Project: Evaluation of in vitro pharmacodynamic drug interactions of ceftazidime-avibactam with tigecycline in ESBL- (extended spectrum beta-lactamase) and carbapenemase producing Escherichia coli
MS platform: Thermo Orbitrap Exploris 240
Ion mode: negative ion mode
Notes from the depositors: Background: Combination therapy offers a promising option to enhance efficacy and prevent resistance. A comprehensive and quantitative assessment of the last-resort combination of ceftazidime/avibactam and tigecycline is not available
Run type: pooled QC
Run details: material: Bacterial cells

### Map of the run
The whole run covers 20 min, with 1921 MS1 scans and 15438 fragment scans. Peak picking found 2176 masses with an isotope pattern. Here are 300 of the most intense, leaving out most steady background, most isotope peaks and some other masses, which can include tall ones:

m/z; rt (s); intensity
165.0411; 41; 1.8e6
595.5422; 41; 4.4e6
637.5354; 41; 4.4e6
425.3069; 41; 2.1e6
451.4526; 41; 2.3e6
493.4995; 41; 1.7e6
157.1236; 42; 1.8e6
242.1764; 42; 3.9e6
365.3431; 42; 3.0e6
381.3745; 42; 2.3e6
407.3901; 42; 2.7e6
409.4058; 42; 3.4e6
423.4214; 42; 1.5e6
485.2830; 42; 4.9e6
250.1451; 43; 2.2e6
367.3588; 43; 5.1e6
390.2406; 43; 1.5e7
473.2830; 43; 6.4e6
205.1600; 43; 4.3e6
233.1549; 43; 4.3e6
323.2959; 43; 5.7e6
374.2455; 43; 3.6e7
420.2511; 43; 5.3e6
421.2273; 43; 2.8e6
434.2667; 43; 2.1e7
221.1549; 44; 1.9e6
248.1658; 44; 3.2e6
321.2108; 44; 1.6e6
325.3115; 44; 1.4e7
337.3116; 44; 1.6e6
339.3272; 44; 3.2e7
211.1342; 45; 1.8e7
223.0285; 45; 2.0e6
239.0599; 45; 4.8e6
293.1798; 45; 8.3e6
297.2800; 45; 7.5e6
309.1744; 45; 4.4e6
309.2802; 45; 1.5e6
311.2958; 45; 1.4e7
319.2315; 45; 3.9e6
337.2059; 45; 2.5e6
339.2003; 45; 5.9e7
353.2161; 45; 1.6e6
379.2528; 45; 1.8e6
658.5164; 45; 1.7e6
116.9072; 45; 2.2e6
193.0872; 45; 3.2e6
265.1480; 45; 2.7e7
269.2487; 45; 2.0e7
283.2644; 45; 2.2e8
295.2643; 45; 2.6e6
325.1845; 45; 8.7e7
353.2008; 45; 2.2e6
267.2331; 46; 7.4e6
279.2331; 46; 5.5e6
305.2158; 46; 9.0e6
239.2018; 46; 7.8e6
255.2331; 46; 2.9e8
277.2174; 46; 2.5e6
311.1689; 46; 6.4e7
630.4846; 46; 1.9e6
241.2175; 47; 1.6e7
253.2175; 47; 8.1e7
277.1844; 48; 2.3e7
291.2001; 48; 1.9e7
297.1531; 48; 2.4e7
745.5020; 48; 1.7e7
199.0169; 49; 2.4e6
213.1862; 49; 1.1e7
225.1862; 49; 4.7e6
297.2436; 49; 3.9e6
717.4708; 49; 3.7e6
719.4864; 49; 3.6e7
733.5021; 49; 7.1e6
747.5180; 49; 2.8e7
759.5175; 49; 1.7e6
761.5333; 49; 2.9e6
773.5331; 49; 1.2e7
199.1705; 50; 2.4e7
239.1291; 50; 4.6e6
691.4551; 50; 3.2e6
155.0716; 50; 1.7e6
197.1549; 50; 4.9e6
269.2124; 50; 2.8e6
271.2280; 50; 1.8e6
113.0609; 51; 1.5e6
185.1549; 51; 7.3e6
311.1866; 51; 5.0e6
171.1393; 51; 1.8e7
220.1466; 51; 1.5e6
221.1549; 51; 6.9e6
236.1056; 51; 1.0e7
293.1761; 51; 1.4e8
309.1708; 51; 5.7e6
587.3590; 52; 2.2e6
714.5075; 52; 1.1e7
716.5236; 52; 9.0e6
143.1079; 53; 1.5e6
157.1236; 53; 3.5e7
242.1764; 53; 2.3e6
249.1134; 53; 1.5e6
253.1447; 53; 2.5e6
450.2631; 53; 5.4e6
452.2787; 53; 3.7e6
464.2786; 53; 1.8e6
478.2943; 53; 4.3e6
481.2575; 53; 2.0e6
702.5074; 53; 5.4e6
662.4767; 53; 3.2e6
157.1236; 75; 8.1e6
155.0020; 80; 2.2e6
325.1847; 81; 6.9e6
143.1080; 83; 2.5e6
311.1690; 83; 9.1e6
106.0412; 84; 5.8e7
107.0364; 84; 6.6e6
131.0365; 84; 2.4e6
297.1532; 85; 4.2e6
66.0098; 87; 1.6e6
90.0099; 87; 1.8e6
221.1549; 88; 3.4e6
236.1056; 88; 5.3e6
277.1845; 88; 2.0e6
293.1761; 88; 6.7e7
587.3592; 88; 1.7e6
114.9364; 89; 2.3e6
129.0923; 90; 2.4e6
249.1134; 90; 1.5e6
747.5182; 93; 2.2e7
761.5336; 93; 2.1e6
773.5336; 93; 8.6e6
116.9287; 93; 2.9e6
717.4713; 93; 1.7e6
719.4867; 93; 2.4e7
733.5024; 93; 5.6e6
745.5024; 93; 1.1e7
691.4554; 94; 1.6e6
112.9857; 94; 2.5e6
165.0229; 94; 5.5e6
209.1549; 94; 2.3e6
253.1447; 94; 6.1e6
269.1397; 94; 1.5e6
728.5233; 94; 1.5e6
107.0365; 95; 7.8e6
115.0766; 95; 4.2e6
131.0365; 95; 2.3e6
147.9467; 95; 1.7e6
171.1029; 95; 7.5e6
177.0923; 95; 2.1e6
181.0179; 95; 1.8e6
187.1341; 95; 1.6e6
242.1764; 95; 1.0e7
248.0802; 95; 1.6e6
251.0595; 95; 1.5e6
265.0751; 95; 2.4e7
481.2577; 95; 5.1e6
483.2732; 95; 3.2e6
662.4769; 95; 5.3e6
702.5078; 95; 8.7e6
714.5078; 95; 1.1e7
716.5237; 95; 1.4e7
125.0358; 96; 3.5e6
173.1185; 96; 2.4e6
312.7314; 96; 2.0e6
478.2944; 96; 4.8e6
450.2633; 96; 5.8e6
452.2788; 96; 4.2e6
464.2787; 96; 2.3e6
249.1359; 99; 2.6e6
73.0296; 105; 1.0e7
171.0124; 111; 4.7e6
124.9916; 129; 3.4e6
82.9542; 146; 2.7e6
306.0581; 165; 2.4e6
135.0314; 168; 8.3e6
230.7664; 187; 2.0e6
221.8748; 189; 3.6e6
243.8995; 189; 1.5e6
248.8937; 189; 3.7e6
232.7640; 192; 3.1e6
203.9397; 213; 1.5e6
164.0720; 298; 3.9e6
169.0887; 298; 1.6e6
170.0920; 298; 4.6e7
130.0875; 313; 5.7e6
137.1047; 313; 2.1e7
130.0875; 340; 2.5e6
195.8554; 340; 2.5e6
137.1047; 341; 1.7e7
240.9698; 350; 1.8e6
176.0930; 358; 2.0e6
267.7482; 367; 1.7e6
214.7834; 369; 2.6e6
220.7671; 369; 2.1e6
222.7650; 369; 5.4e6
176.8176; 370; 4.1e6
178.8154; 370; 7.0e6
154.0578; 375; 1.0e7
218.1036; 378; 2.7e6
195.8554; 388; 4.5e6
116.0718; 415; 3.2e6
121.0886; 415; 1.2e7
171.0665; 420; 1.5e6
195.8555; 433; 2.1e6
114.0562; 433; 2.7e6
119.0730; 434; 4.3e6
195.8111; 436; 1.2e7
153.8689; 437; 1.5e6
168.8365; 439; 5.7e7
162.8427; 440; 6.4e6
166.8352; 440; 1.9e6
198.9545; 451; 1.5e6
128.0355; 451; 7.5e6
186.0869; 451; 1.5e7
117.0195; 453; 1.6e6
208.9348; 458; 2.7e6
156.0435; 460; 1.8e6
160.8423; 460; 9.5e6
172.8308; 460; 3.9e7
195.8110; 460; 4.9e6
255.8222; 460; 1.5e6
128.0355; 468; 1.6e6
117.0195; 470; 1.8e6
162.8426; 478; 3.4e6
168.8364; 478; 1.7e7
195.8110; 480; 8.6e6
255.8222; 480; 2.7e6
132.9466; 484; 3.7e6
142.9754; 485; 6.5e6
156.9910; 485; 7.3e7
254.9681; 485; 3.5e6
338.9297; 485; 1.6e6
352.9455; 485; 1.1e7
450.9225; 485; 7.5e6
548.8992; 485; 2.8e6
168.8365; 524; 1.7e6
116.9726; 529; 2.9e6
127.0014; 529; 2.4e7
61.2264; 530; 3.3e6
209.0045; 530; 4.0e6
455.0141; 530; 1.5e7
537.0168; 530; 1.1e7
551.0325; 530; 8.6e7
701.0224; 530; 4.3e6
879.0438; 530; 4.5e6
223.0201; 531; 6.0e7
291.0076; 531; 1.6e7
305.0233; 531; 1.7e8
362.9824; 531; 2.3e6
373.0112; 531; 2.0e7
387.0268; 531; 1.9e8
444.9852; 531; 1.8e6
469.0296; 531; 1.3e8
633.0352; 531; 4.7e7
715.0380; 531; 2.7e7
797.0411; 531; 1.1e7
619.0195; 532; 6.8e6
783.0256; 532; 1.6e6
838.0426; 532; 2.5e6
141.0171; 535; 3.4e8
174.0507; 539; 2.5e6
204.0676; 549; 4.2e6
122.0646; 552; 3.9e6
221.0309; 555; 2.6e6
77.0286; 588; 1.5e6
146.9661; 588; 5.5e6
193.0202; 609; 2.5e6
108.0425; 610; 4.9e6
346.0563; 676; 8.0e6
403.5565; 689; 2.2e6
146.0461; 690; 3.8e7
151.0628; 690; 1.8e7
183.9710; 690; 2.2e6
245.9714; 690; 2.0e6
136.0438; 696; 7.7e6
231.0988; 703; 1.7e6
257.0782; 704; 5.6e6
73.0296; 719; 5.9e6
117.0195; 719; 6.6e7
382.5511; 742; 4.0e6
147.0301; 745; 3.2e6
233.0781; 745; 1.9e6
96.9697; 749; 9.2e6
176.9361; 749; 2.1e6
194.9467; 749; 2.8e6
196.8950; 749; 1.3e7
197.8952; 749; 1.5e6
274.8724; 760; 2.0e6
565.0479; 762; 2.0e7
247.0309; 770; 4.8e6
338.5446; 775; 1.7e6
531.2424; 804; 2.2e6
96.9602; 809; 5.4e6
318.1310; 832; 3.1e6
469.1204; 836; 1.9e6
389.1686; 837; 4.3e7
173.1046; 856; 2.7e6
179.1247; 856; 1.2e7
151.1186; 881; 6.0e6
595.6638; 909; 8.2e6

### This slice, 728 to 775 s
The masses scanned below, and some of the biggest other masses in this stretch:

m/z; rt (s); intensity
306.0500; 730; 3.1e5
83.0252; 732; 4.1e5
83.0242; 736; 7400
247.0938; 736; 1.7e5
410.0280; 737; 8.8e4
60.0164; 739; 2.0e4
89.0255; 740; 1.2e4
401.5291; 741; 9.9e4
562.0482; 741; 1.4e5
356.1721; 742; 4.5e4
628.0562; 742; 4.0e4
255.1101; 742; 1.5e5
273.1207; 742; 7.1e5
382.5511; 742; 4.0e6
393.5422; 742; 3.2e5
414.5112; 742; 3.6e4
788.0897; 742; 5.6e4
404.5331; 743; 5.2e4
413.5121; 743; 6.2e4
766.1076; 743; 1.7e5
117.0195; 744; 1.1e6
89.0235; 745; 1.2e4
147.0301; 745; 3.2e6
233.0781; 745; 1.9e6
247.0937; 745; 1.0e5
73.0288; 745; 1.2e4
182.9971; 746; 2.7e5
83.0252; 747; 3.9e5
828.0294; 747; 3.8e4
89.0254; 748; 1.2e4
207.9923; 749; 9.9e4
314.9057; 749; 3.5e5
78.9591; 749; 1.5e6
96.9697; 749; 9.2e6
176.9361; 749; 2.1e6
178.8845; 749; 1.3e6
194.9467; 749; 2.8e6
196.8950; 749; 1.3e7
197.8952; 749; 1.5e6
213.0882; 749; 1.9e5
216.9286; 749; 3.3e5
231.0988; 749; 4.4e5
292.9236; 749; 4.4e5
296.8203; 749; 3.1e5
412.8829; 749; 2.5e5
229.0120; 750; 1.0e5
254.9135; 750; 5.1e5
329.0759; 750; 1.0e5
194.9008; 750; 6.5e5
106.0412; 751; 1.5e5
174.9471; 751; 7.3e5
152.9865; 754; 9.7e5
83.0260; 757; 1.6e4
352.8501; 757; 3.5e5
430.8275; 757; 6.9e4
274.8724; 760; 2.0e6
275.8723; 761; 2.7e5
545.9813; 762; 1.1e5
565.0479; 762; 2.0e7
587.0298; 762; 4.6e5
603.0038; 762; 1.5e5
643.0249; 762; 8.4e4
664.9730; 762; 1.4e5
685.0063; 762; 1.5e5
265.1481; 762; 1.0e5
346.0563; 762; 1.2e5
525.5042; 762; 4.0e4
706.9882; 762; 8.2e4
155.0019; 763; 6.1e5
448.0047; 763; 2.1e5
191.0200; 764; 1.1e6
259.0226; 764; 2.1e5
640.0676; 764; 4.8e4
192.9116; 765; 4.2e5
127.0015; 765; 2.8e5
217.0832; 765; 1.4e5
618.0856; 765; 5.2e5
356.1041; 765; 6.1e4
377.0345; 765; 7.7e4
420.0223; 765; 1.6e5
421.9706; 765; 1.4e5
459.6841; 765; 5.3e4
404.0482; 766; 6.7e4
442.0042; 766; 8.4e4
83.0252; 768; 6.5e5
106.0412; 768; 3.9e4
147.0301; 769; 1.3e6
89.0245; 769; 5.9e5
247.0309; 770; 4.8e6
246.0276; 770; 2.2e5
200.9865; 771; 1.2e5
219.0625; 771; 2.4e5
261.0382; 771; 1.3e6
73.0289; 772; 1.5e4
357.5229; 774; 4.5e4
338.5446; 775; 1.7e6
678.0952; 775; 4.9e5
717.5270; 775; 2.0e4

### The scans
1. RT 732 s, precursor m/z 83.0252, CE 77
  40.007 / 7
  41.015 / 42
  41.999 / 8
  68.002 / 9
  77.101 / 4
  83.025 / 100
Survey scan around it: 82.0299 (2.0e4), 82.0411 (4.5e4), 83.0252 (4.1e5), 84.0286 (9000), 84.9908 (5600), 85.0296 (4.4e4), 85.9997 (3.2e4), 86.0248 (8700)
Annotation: Composition C3H3N2O-; not identified further. (p = 1.00)

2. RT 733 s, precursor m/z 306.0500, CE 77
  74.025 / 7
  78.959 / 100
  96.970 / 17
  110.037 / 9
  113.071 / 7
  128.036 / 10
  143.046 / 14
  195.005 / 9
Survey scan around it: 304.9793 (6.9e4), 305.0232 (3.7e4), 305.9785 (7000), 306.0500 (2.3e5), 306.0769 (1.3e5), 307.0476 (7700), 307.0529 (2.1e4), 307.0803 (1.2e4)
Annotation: Best structure, with high confidence: 2'-deoxycytidine 5'-monophosphate, Nc1ccn(C2CC(O)C(COP(=O)(O)O)O2)c(=O)n1 (C9H14N3O7P, [M-H]-). (p = 0.92). Class: Pyrimidine nucleotides.
Chance of each structure for C9H14N3O7P [M-H]-:
  2'-deoxycytidine 5'-monophosphate, Nc1ccn(C2CC(O)C(COP(=O)(O)O)O2)c(=O)n1, p=92%
  not listed, p=8%

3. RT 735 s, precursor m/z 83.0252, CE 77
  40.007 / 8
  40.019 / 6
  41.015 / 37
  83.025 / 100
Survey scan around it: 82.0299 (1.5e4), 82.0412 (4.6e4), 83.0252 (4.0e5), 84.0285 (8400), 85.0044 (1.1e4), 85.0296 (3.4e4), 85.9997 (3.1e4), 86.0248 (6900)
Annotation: C3H3N2O-; most likely C3H4N2O as [M-H]-. No structure assigned. (p = 0.95).
Chance of each structure for C3H4N2O [M-H]-:
  N-cyanoacetamide, CC(=O)NC#N, p=30%
  not listed, p=70%

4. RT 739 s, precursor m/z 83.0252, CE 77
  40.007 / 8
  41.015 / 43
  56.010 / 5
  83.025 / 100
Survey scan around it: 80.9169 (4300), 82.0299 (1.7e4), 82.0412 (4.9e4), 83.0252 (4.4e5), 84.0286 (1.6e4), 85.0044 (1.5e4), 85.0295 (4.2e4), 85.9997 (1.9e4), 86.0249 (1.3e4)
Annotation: C3H3N2O-; most likely C3H4N2O as [M-H]-. No structure assigned. (p = 0.97).
Chance of each structure for C3H4N2O [M-H]-:
  N-cyanoacetamide, CC(=O)NC#N, p=43%
  not listed, p=57%

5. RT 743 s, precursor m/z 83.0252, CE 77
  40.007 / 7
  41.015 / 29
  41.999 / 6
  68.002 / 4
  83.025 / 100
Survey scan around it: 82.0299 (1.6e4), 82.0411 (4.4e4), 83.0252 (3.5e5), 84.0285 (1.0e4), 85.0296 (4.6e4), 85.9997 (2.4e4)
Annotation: C3H3N2O-; most likely C3H4N2O as [M-H]-. No structure assigned. (p = 0.98).
Chance of each structure for C3H4N2O [M-H]-:
  N-cyanoacetamide, CC(=O)NC#N, p=43%
  not listed, p=57%

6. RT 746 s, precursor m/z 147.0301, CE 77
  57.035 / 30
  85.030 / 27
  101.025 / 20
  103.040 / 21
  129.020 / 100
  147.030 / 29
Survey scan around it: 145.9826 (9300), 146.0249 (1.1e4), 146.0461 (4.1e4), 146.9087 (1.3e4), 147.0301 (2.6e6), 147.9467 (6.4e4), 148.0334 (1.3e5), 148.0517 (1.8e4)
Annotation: Fragments: 129.020 C5H5O4-, 103.040 C4H7O3-, 85.030 C4H5O2-, 57.035 C3H5O-. C5H8O5, seen as [M-H]-. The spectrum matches 2-Hydroxyglutaric acid, O=C(O)CCC(O)C(=O)O (MSI level 2). Alternative with the same formula: 3-Hydroxyglutaric acid (O=C(O)CC(O)CC(=O)O).

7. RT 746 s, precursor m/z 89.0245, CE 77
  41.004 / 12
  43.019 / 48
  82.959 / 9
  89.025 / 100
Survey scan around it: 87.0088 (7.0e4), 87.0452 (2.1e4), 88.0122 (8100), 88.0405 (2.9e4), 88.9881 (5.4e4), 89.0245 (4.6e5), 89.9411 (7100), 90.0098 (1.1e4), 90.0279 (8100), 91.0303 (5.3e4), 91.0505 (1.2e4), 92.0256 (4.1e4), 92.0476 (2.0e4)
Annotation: Assigned product ions: 43.019 C2H3O-, 41.004 C2HO-. Composition C3H5O3-; not identified further. (p = 1.00)

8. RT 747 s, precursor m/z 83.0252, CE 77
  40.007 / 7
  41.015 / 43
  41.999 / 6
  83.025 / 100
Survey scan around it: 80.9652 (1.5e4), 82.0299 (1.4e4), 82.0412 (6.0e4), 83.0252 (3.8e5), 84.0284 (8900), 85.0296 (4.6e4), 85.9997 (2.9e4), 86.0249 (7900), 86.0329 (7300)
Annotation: C3H3N2O-; most likely C3H4N2O as [M-H]-. No structure assigned. (p = 0.98).
Chance of each structure for C3H4N2O [M-H]-:
  N-cyanoacetamide, CC(=O)NC#N, p=32%
  not listed, p=68%

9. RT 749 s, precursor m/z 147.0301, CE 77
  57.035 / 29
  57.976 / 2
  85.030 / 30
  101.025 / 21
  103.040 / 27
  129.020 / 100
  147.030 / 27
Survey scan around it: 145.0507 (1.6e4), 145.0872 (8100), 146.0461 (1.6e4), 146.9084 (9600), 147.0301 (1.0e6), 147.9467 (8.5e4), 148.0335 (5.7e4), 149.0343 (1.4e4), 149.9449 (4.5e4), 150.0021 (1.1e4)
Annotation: Putatively 2-Hydroxyglutaric acid (C5H8O5, [M-H]-): O=C(O)CCC(O)C(=O)O Could also be 3-Hydroxyglutaric acid (O=C(O)CC(O)CC(=O)O).

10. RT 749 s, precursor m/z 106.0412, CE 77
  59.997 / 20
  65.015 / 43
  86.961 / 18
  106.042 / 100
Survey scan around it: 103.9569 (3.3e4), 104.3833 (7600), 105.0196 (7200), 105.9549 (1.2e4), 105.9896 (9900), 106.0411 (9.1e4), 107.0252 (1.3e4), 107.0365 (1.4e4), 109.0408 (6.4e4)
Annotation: C5H4N3-; most likely C5H5N3 as [M-H]-. No structure assigned. (p = 0.91)

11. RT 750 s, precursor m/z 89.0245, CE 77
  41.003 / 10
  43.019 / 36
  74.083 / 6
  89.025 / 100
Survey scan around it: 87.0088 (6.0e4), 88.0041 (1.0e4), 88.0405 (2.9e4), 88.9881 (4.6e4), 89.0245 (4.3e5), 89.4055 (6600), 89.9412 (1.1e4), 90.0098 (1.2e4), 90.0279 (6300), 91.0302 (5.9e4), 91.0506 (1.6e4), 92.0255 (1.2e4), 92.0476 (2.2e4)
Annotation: Peaks explained: 43.019 C2H3O-, 41.003 C2HO-. Composition C3H5O3-; not identified further. (p = 1.00)

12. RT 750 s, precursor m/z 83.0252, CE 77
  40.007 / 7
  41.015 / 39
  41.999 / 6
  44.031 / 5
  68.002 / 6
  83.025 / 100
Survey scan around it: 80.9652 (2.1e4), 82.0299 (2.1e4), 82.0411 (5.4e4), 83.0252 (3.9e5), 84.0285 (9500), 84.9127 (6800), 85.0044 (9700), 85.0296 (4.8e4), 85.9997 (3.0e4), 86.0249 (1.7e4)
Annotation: C3H3N2O-; most likely C3H4N2O as [M-H]-. No structure assigned. (p = 0.97).
Chance of each structure for C3H4N2O [M-H]-:
  N-cyanoacetamide, CC(=O)NC#N, p=43%
  not listed, p=57%

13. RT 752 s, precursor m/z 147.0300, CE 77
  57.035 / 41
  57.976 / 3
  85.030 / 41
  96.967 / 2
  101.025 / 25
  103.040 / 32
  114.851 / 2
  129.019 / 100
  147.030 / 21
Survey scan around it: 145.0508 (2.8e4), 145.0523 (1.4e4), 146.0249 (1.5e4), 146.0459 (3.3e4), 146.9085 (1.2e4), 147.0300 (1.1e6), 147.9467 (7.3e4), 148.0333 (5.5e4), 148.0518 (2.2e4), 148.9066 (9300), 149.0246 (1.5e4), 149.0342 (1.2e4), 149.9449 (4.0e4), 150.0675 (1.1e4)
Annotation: Losses: H2O (water) to 129.019. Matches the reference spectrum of 2-Hydroxyglutaric acid. Formula C5H8O5, ion [M-H]-, structure O=C(O)CCC(O)C(=O)O. Could also be 3-Hydroxyglutaric acid (O=C(O)CC(O)CC(=O)O). Belongs to Hydroxy acids and derivatives.

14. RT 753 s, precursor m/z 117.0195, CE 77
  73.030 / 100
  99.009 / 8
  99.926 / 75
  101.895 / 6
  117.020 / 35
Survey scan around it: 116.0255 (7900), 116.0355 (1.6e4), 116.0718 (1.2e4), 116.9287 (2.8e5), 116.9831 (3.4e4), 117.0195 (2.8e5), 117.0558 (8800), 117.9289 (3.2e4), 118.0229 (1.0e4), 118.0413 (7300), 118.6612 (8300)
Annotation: Assigned product ions: 99.009 C4H3O3-, 73.030 C3H5O2-. Composition C4H5O4-; not identified further. (p = 1.00)

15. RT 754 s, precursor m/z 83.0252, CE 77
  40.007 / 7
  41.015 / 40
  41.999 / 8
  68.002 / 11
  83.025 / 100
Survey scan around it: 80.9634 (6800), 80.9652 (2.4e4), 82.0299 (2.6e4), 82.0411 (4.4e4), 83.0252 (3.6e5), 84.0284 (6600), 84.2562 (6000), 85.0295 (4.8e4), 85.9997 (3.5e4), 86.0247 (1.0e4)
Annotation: C3H3N2O-; most likely C3H4N2O as [M-H]-. No structure assigned. (p = 0.98).
Chance of each structure for C3H4N2O [M-H]-:
  N-cyanoacetamide, CC(=O)NC#N, p=43%
  not listed, p=57%

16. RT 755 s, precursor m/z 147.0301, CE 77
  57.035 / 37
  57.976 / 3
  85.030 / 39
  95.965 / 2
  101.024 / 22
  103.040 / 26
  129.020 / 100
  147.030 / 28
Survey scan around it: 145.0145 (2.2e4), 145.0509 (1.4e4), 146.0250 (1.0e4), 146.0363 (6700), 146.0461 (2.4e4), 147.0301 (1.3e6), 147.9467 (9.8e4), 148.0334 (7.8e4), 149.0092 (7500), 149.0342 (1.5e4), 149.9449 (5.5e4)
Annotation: Losses: H2O (water) to 129.020, CO2 (carbon dioxide) to 103.040. Putatively 2-Hydroxyglutaric acid (C5H8O5, [M-H]-): O=C(O)CCC(O)C(=O)O Ambiguous: 3-Hydroxyglutaric acid (O=C(O)CC(O)CC(=O)O) fits too.

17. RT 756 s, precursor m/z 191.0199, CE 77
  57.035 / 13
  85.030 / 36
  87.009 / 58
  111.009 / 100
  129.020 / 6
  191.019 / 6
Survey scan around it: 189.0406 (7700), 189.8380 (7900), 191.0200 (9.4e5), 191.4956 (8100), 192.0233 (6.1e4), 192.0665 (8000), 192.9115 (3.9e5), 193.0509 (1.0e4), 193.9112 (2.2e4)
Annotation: Assigned ions: 111.009 C5H3O3-, 87.009 C3H3O3-, 85.030 C4H5O2-. [M-H]- of Citric acid (C6H8O7); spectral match. O=C(O)CC(O)(CC(=O)O)C(=O)O. (Organic acids and derivatives / Carboxylic acids and derivatives)

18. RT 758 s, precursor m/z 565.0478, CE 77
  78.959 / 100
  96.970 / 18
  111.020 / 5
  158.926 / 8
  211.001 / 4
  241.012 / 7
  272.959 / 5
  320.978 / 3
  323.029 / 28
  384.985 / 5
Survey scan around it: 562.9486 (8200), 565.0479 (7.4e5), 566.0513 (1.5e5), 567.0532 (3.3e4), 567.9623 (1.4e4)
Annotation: Fragments: 323.029 C9H12N2O9P-, 241.012 C6H10O8P-, 96.970 H2O4P-, 78.959 O3P-. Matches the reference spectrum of Uridine diphosphate glucose. Formula C15H24N2O17P2, ion [M-H]-, structure O=c1ccn(C2OC(COP(=O)(O)OP(=O)(O)OC3OC(CO)C(O)C(O)C3O)C(O)C2O)c(=O)[nH]1. Isomers are not excluded.

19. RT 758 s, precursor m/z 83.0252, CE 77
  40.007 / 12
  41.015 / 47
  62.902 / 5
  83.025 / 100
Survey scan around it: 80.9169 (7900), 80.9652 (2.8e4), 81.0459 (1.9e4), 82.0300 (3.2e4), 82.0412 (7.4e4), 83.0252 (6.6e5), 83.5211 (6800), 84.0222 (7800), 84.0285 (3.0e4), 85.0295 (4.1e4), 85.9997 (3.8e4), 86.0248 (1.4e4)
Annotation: Composition C3H3N2O-; not identified further. (p = 1.00).
Chance of each structure for C3H4N2O [M-H]-:
  1,3-Dihydroimidazol-2-one, O=c1[nH]cc[nH]1, p=28%
  Cyanoacetamide, N#CCC(N)=O, p=6%
  4H-1,3-oxazol-5-imine, N=C1CN=CO1, p=6%
  not listed, p=60%

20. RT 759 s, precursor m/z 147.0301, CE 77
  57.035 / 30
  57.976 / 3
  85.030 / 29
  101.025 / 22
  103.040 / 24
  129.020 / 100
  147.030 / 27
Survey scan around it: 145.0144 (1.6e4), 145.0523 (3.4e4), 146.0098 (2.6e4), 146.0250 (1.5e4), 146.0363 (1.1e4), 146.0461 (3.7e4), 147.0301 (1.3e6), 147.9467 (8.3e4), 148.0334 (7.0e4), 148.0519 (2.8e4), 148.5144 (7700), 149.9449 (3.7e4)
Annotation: Losses: H2O (water) to 129.020. [M-H]-, C5H8O5, C(O)(CCC(=O)O)C(=O)O, 2-Hydroxyglutaric acid [level 2] The isomer 3-Hydroxyglutaric acid (O=C(O)CC(O)CC(=O)O) fits about as well. Class: Organic acids and derivatives > Hydroxy acids and derivatives.

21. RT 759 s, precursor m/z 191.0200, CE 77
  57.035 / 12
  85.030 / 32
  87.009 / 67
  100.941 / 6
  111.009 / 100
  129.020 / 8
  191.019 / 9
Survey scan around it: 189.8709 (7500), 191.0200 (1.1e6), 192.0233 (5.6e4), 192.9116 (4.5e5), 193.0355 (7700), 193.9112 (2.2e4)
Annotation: Peaks explained: 111.009 C5H3O3-, 87.009 C3H3O3-, 85.030 C4H5O2-, 57.035 C3H5O-. [M-H]- of Citric acid (C6H8O7); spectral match. OC(CC(=O)O)(CC(=O)O)C(=O)O

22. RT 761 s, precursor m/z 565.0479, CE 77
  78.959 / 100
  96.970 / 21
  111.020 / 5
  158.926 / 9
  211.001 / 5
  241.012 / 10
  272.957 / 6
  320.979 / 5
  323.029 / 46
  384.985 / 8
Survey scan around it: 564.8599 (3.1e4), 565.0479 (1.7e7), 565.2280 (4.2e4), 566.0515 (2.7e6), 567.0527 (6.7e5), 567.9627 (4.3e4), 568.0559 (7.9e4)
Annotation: Assigned product ions: 384.985 C9H11N2O11P2-, 323.029 C9H12N2O9P-, 272.957 C5H7O9P2-, 241.012 C6H10O8P-, 96.970 H2O4P-, 78.959 O3P-. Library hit: Uridine diphosphate glucose; C15H24N2O17P2; [M-H]-; O=c1ccn(C2OC(COP(=O)(O)OP(=O)(O)OC3OC(CO)C(O)C(O)C3O)C(O)C2O)c(=O)[nH]1. No standard was run, so an isomer is possible. Class: Nucleosides, nucleotides, and analogues > Pyrimidine nucleotides.

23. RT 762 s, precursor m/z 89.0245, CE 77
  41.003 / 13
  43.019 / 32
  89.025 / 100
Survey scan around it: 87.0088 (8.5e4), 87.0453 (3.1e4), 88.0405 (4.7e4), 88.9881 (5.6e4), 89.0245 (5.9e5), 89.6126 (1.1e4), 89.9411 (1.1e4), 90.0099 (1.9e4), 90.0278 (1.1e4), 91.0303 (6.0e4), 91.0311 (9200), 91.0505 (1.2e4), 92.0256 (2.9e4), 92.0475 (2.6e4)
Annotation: Fragment formulas: 43.019 C2H3O-, 41.003 C2HO-. Composition C3H5O3-; not identified further. (p = 1.00)

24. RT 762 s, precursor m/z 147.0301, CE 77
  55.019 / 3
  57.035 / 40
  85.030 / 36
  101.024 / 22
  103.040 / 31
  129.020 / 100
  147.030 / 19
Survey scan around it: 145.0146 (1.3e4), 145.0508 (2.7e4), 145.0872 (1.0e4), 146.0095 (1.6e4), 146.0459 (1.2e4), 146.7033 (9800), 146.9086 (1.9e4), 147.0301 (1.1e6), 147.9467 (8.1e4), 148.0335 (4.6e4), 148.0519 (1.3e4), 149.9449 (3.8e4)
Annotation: Assigned product ions: 129.020 C5H5O4-, 85.030 C4H5O2-, 57.035 C3H5O-. [M-H]-, C5H8O5, O=C(O)CCC(O)C(=O)O, 2-Hydroxyglutaric acid [level 2] Ambiguous: 3-Hydroxyglutaric acid (O=C(O)CC(O)CC(=O)O) fits too.

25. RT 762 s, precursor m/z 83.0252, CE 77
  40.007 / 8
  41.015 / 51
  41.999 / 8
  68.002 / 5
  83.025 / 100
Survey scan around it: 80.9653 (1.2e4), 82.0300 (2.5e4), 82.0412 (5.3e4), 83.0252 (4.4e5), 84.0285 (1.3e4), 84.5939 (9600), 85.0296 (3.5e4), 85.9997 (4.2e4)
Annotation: C3H3N2O-; most likely C3H4N2O as [M-H]-. No structure assigned. (p = 0.98).
Chance of each structure for C3H4N2O [M-H]-:
  N-cyanoacetamide, CC(=O)NC#N, p=43%
  not listed, p=57%

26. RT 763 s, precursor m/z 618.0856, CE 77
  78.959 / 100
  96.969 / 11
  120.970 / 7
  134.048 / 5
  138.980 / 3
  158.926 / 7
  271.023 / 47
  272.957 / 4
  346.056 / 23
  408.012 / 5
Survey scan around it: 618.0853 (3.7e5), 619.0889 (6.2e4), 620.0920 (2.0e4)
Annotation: Fragment formulas: 271.023 C7H12O9P-, 78.959 O3P-. Composition C17H26N5O16P2-; not identified further. (p = 1.00) Class: Purine nucleotides.

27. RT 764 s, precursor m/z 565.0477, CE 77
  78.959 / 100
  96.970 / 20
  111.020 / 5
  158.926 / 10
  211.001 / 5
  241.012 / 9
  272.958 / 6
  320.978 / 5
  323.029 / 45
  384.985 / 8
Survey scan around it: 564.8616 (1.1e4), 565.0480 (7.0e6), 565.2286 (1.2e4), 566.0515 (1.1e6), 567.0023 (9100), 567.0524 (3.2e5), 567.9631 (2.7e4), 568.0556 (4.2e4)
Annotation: Characteristic ions: 96.970 dihydrogen phosphate, 78.959 metaphosphate. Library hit: Uridine diphosphate glucose; C15H24N2O17P2; [M-H]-; O=c1ccn(C2OC(COP(=O)(O)OP(=O)(O)OC3OC(CO)C(O)C(O)C3O)C(O)C2O)c(=O)[nH]1. A positional isomer or stereoisomer could give the same spectrum. Belongs to Nucleosides, nucleotides, and analogues / Pyrimidine nucleotides.

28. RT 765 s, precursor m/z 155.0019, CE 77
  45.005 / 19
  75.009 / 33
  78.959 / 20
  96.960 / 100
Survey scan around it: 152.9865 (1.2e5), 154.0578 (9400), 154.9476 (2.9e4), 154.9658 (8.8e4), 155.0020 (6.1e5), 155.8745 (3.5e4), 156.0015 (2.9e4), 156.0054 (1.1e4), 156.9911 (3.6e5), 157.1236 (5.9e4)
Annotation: Fragments: 96.960 HO4S-, 75.009 C2H3O3-. C3H7O5S-; most likely C3H8O5S as [M-H]-. No structure assigned. (p = 0.73)

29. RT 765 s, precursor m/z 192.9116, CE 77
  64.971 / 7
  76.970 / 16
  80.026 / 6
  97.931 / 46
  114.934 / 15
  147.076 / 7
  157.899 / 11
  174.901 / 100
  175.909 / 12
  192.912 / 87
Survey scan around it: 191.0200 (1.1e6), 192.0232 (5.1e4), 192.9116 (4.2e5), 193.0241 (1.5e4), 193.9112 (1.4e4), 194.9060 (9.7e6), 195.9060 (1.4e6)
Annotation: Likely inorganic or metal-containing ion. A better scan would help confirm this. (p = 0.78)

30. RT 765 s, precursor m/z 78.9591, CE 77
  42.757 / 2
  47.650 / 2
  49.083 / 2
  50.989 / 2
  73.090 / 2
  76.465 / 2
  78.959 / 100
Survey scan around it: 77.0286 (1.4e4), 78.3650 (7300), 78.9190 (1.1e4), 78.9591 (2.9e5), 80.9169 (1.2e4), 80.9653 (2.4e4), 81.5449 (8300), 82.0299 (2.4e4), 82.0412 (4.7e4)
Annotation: Ion formula probably CClO2-. A better scan would help confirm this.

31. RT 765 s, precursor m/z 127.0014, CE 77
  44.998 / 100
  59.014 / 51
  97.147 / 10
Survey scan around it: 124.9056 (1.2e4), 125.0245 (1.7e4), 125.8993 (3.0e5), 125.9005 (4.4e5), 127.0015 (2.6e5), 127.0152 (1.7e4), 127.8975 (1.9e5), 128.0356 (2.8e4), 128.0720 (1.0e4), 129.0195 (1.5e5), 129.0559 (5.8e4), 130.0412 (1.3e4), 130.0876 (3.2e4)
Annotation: Probably not a sample metabolite as such: salt cluster ion, C3H4O4Na-. (p = 0.97)

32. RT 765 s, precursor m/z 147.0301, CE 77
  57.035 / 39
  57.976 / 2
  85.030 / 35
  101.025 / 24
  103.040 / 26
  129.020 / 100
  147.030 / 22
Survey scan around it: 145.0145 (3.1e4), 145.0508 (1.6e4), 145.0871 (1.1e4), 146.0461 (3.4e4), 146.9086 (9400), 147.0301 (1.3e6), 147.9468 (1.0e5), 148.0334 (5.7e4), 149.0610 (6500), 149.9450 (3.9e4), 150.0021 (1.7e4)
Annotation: Losses: H2O (water) to 129.020, CO2 (carbon dioxide) to 103.040, CH2O2 (formic acid (or H2O + CO)) to 101.025. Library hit: 2-Hydroxyglutaric acid; C5H8O5; [M-H]-; OC(=O)CCC(O)C(=O)O. Ambiguous: 3-Hydroxyglutaric acid (O=C(O)CC(O)CC(=O)O) fits too.

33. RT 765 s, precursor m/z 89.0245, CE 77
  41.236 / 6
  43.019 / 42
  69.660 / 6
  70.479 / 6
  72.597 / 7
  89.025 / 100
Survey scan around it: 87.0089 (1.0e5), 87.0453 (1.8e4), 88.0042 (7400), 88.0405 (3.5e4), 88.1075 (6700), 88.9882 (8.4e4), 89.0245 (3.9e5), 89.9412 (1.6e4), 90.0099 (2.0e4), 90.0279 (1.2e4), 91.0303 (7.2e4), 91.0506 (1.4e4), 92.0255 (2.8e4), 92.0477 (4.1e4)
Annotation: Neutral losses: CH2O2 to 43.019. Composition C3H5O3-; not identified further. A better scan would help confirm this. (p = 0.98)

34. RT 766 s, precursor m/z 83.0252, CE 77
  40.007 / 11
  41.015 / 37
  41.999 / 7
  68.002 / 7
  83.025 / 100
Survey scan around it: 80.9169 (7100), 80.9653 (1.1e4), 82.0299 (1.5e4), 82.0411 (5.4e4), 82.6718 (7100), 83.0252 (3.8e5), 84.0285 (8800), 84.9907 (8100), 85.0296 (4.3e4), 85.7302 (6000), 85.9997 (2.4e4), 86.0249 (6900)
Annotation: C3H3N2O-; most likely C3H4N2O as [M-H]-. No structure assigned. (p = 0.98).
Chance of each structure for C3H4N2O [M-H]-:
  N-cyanoacetamide, CC(=O)NC#N, p=43%
  not listed, p=57%

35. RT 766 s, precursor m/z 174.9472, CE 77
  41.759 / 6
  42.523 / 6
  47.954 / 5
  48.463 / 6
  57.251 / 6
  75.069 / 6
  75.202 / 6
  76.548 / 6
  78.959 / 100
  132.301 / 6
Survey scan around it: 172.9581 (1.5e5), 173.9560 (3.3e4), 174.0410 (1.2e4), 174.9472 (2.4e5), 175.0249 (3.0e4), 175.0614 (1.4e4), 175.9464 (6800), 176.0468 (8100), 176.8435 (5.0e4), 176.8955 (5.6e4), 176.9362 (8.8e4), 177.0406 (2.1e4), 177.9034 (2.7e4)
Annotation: Ion formula probably CH4O6PS-. (p = 0.62)

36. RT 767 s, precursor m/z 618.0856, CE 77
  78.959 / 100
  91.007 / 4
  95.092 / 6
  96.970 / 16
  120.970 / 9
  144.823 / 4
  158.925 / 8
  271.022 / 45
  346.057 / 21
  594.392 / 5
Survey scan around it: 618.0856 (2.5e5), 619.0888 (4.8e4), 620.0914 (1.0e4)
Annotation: Assigned product ions: 120.970 C2H2O4P-, 96.970 H2O4P-, 78.959 O3P-. Composition C17H26N5O16P2-; not identified further. (p = 1.00) Class: Purine nucleotides.

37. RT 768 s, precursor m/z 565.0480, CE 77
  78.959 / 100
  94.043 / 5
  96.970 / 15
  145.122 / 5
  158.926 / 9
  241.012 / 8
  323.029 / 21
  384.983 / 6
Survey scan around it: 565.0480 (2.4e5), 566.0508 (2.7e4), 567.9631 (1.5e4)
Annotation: Fragments: 323.029 C9H12N2O9P-, 78.959 O3P-. [M-H]-, C15H24N2O17P2, O=c1ccn(C2OC(COP(=O)(O)OP(=O)(O)OC3OC(CO)C(O)C(O)C3O)C(O)C2O)c(=O)[nH]1, Uridine diphosphate glucose [level 2] No standard was run, so an isomer is possible.

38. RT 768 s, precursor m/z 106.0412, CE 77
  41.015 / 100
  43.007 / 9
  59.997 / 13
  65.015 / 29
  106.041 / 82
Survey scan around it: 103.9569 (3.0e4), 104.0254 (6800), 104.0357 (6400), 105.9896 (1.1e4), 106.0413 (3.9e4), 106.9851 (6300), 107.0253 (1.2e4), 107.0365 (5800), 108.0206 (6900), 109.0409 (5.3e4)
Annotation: C5H4N3-; most likely C5H5N3 as [M-H]-. No structure assigned. (p = 0.94)

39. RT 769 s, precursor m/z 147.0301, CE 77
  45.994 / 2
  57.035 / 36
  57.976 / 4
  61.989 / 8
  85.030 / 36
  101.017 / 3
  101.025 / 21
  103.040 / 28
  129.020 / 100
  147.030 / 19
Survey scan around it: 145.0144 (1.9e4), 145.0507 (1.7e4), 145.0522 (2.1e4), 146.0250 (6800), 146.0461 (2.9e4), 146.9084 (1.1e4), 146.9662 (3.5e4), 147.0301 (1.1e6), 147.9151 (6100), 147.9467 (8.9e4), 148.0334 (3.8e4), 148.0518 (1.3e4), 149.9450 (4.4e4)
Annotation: The precursor loses H2O (water) to 129.020, CO2 (carbon dioxide) to 103.040. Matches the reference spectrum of 2-Hydroxyglutaric acid. Formula C5H8O5, ion [M-H]-, structure O=C(O)CCC(O)C(=O)O. Could also be 3-Hydroxyglutaric acid (O=C(O)CC(O)CC(=O)O). Class: Hydroxy acids and derivatives.

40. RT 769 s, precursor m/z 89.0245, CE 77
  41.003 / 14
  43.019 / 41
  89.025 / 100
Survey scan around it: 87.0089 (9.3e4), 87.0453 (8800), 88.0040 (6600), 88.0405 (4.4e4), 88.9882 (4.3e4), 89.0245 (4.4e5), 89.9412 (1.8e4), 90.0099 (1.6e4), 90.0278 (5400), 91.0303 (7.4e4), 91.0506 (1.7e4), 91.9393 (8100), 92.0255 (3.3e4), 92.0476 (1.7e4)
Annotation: Assigned product ions: 43.019 C2H3O-, 41.003 C2HO-. Composition C3H5O3-; not identified further. (p = 1.00)

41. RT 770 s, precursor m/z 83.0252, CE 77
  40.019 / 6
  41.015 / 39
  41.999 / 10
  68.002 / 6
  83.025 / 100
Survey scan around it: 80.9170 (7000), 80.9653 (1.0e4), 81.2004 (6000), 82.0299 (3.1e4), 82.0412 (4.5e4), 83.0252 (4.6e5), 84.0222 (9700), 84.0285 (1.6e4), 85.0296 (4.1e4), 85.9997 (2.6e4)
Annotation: Peaks explained: 41.999 CNO-, 40.019 C2H2N-. C3H3N2O-; most likely C3H4N2O as [M-H]-. No structure assigned. (p = 0.98).
Chance of each structure for C3H4N2O [M-H]-:
  N-cyanoacetamide, CC(=O)NC#N, p=31%
  not listed, p=69%

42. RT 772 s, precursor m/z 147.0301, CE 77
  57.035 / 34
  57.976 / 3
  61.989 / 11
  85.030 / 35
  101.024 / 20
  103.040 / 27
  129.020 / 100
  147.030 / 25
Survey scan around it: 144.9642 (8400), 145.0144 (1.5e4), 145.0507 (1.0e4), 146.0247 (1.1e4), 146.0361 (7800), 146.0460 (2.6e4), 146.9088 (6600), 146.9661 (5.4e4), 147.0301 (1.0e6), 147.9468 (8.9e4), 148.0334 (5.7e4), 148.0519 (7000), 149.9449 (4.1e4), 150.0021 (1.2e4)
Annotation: Fragment formulas: 129.020 C5H5O4-, 103.040 C4H7O3-, 101.024 C4H5O3-, 85.030 C4H5O2-, 57.035 C3H5O-. Neutral formula C5H8O5 ([M-H]-); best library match 2-Hydroxyglutaric acid, SMILES O=C(O)CCC(O)C(=O)O. The isomer 3-Hydroxyglutaric acid (O=C(O)CC(O)CC(=O)O) fits about as well. (Organic acids and derivatives / Hydroxy acids and derivatives)

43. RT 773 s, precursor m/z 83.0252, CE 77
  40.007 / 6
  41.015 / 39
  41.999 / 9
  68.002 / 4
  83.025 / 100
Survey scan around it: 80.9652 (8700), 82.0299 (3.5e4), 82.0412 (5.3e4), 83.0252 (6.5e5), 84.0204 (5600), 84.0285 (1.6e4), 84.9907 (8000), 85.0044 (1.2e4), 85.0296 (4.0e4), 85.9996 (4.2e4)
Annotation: C3H3N2O-; most likely C3H4N2O as [M-H]-. No structure assigned. (p = 0.98).
Chance of each structure for C3H4N2O [M-H]-:
  N-cyanoacetamide, CC(=O)NC#N, p=43%
  not listed, p=57%

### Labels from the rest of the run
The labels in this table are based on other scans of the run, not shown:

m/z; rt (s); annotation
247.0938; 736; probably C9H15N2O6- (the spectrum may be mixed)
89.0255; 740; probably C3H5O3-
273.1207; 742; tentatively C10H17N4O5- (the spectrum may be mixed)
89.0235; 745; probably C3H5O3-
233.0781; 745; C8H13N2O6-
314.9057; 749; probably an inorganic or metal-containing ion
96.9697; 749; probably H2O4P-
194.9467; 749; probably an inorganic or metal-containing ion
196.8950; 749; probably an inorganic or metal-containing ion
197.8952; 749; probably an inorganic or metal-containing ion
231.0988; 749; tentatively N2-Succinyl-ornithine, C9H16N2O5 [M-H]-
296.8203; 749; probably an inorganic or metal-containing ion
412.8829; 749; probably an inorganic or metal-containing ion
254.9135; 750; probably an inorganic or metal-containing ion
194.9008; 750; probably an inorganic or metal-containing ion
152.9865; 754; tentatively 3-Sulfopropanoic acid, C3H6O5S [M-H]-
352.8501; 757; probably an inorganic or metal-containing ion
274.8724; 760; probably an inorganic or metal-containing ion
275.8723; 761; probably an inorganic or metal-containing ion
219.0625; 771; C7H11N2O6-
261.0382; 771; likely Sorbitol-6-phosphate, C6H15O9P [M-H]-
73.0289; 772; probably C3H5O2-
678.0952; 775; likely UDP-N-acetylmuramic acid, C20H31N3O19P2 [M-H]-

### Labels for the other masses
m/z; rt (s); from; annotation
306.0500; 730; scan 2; 2'-deoxycytidine 5'-monophosphate, C9H14N3O7P [M-H]-
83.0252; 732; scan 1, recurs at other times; C3H3N2O- (perhaps background, or a peak's tail)
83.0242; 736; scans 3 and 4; probably C3H4N2O [M-H]-
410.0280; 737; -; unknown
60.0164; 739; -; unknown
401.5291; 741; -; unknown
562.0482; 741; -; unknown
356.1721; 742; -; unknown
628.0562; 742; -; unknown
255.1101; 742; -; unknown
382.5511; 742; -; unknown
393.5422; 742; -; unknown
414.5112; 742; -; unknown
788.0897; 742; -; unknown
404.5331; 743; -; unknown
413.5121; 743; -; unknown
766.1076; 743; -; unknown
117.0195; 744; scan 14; C4H5O4-
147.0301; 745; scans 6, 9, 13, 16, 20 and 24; putatively 2-Hydroxyglutaric acid or an isomer, C5H8O5 [M-H]-
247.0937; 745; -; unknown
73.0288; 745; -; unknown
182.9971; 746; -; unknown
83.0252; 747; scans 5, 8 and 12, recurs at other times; probably C3H4N2O [M-H]- (perhaps background, or a peak's tail)
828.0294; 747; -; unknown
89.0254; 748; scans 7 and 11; C3H5O3-
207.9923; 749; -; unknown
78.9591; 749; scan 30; tentatively CClO2-
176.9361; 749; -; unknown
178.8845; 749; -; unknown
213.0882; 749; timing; probably [M-H-H2O]- of the molecule that gives 231.0988 (tentatively N2-Succinyl-ornithine)
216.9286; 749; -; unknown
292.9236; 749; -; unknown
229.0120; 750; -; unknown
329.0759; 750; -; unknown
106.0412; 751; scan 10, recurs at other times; probably C5H5N3 [M-H]- (perhaps background, or a peak's tail)
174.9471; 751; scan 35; tentatively CH4O6PS-
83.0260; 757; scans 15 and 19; probably C3H4N2O [M-H]-
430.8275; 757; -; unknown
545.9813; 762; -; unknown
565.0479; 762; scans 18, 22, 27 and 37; putatively Uridine diphosphate glucose or an isomer, C15H24N2O17P2 [M-H]-
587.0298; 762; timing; probably [M+Na-2H]- of the molecule that gives 565.0479 (putatively Uridine diphosphate glucose or an isomer)
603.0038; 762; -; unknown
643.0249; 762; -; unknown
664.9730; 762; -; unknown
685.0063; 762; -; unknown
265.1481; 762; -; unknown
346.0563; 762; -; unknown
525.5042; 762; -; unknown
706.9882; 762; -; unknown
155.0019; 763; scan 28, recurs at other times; probably C3H8O5S [M-H]- (perhaps background, or a peak's tail)
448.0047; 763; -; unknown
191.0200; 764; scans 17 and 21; putatively Citric acid, C6H8O7 [M-H]-
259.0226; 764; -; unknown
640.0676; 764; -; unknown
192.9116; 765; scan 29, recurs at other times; probably an inorganic or metal-containing ion (perhaps background, or a peak's tail)
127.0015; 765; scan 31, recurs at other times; probably a salt cluster ion (perhaps background, or a peak's tail)
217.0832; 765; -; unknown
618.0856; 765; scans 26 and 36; C17H26N5O16P2-
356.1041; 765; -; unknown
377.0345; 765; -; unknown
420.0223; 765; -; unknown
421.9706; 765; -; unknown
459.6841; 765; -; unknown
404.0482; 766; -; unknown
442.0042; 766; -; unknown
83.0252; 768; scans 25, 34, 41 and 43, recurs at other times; probably C3H4N2O [M-H]- (perhaps background, or a peak's tail)
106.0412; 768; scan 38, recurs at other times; probably C5H5N3 [M-H]- (perhaps background, or a peak's tail)
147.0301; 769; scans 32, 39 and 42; putatively 2-Hydroxyglutaric acid or an isomer, C5H8O5 [M-H]-
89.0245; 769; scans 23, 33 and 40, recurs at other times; C3H5O3- (perhaps background, or a peak's tail)
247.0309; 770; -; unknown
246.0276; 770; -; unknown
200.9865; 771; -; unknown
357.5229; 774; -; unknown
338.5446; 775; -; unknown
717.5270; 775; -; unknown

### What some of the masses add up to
- At 749 s, 2 masses probably come from one molecule, tentatively N2-Succinyl-ornithine (C9H16N2O5): 231.0988 [M-H]- and 213.0882 [M-H-H2O]-.
- At 762 s, 2 masses probably come from one molecule, putatively Uridine diphosphate glucose or an isomer (C15H24N2O17P2): 565.0479 [M-H]- and 587.0298 [M+Na-2H]-.